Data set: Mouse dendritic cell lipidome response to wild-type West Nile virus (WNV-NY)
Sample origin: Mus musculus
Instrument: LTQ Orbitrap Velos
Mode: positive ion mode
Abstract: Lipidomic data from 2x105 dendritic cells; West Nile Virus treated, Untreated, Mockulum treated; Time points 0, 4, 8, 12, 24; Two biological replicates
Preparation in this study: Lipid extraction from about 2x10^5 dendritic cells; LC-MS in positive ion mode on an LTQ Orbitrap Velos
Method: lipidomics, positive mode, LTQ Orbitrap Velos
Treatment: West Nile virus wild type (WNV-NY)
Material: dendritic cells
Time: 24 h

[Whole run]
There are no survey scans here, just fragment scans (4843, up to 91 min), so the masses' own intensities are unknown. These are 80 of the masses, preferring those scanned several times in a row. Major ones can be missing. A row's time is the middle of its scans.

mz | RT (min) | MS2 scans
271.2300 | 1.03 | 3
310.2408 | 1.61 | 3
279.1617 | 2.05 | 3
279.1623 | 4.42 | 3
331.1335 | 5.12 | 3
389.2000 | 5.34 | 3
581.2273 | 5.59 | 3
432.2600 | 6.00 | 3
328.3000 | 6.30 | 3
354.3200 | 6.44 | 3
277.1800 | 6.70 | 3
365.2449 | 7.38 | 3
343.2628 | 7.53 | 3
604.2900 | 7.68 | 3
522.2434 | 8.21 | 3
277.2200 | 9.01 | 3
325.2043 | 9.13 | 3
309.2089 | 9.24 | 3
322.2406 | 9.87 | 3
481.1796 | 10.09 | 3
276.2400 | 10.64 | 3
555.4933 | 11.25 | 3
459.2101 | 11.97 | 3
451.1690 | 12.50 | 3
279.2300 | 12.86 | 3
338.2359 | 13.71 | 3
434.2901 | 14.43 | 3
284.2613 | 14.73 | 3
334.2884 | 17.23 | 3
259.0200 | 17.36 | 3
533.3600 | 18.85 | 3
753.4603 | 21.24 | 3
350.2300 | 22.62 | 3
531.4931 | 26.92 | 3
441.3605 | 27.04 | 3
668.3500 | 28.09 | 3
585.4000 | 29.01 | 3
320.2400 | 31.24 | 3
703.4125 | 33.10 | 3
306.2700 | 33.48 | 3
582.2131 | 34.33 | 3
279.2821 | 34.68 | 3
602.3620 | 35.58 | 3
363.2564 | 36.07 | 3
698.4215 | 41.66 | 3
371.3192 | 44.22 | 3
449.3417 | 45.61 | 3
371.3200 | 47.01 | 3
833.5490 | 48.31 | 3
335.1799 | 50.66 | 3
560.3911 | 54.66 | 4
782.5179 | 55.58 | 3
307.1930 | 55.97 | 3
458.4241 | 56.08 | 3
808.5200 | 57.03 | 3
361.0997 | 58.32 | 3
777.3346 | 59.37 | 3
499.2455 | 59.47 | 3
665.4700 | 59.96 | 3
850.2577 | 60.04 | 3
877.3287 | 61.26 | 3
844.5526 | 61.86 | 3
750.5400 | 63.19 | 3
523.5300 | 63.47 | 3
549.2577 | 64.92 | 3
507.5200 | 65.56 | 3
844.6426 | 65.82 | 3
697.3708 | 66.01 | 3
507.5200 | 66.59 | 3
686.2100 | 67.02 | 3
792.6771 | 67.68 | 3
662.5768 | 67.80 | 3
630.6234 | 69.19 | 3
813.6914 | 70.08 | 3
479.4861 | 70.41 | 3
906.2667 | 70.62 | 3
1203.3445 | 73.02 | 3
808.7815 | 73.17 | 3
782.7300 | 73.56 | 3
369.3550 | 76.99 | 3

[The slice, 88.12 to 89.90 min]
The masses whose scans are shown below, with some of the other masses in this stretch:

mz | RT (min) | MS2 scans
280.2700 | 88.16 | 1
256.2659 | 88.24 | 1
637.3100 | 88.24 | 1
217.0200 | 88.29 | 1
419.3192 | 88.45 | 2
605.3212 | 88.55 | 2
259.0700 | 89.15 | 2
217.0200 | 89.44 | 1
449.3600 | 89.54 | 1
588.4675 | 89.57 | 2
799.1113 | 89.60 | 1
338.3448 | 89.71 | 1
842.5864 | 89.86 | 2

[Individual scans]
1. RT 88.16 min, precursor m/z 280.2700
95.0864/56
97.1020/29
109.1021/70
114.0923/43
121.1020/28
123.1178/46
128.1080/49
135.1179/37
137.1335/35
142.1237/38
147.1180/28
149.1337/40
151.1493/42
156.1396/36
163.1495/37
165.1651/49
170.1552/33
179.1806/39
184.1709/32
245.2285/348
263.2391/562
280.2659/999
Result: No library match. No confident formula.

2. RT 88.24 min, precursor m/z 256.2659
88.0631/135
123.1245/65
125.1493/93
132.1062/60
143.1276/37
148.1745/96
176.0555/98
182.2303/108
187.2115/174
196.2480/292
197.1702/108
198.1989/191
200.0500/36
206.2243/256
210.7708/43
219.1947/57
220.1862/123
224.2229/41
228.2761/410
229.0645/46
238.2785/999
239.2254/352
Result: Ion formula probably C16H34NO+. Possibly formed in the source. Much of the strong signal is not assigned to this ion.

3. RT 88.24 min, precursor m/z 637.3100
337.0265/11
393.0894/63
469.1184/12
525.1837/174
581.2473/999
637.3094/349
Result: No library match. Candidate ion formulas, none certain: C27H50NaO15+ 0.63; C33H49O10S+ 0.25; C29H49O15+ 0.11. If right, neutral C27H50O15, [M+Na]+. Under C27H50NaO15+: assigned product ions: 581.2473 C23H42NaO15+, 525.1837 C19H34NaO15+, 393.0894 C11H21O15+. Losses from the precursor: C4H8 to 581.2473.

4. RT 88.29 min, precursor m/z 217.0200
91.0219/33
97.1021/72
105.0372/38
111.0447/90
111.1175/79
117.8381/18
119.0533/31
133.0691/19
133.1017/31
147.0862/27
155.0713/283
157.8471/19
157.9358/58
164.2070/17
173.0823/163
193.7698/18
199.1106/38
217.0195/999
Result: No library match. No confident formula.

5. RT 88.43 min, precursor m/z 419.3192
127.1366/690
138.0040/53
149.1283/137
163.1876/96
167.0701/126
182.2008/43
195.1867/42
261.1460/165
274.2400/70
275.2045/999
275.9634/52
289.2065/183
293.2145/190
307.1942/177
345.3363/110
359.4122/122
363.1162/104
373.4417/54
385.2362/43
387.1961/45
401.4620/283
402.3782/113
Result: Ion formula probably C26H43O4+. Much of the strong signal is not assigned to this ion.

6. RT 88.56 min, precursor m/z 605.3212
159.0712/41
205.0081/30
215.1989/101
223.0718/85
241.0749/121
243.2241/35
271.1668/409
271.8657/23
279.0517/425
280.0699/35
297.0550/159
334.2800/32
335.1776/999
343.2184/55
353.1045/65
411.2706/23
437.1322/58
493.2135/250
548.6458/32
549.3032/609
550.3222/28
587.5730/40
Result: Ion formula C33H51O6P2+; adduct and structure open. This scan alone may not settle the call.

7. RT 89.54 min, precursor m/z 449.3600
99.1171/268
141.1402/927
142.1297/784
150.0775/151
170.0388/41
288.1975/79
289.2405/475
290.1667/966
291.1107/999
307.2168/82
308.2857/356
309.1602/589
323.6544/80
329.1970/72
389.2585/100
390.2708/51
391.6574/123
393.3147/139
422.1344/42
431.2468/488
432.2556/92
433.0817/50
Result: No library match. No confident formula. By mass alone: 150.0775 C5H12NO4+, 141.1402 C8H17N2+, 99.1171 C7H15+.

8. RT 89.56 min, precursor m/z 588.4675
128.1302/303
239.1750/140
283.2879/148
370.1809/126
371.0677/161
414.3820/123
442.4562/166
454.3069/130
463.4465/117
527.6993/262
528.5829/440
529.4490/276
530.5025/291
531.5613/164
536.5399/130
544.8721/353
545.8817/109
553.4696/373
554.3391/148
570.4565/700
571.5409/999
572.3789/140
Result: Ion formula probably C36H62NO5+. Much of the strong signal is not assigned to this ion.

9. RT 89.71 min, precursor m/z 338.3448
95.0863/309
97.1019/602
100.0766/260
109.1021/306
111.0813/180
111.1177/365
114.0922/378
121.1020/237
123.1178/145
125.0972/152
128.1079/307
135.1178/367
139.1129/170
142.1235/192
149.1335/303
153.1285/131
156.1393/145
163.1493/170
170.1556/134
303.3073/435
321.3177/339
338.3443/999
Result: Lipid FA 22:1 amide (C22H43NO, [M+H]+); chains and positions are not fixed. (p = 0.98).
Annotated peaks:
  338.3443 precursor
  321.3177 C22H41O+ loss of NH3
  303.3073 C22H39+ loss of H2O + NH3
  170.1556 C10H20NO+
  163.1493 C12H19+
  156.1393 C9H18NO+
  153.1285 C10H17O+
  149.1335 C11H17+
  142.1235 C8H16NO+
  139.1129 C9H15O+
  135.1178 C10H15+
  128.1079 C7H14NO+
  125.0972 C8H13O+
  123.1178 C9H15+
  121.1020 C9H13+
  114.0922 C6H12NO+
  111.1177 C8H15+
  111.0813 C7H11O+
  109.1021 C8H13+
  100.0766 C5H10NO+
  97.1019 C7H13+
  95.0863 C7H11+

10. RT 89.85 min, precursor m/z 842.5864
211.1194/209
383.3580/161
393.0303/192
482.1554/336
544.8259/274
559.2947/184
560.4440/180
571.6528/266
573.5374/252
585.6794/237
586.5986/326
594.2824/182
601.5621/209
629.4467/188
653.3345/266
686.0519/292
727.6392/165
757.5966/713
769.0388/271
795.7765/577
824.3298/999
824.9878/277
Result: Ion formula probably C50H76N5O6+. Another ion of the same compound would help confirm this. Much of the strong signal is not assigned to this ion.

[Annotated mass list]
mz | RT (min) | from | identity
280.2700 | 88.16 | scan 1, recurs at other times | unknown (perhaps background, or a peak's tail)
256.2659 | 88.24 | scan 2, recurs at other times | tentatively C16H34NO+ (the spectrum may be mixed) (perhaps background, or a peak's tail)
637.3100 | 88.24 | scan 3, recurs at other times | unknown (perhaps background, or a peak's tail)
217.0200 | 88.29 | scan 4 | unknown
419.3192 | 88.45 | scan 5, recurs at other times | tentatively C26H43O4+ (the spectrum may be mixed) (perhaps background, or a peak's tail)
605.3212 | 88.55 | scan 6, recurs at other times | probably C33H51O6P2+ (perhaps background, or a peak's tail)
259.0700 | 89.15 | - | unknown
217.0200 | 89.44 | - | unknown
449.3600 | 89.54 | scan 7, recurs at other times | unknown (perhaps background, or a peak's tail)
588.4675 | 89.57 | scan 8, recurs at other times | tentatively C36H62NO5+ (the spectrum may be mixed) (perhaps background, or a peak's tail)
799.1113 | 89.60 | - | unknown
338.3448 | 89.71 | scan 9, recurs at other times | FA 22:1 amide, C22H43NO [M+H]+, usually a lab contaminant (perhaps background, or a peak's tail)
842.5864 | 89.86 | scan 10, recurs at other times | tentatively C50H76N5O6+ (the spectrum may be mixed) (perhaps background, or a peak's tail)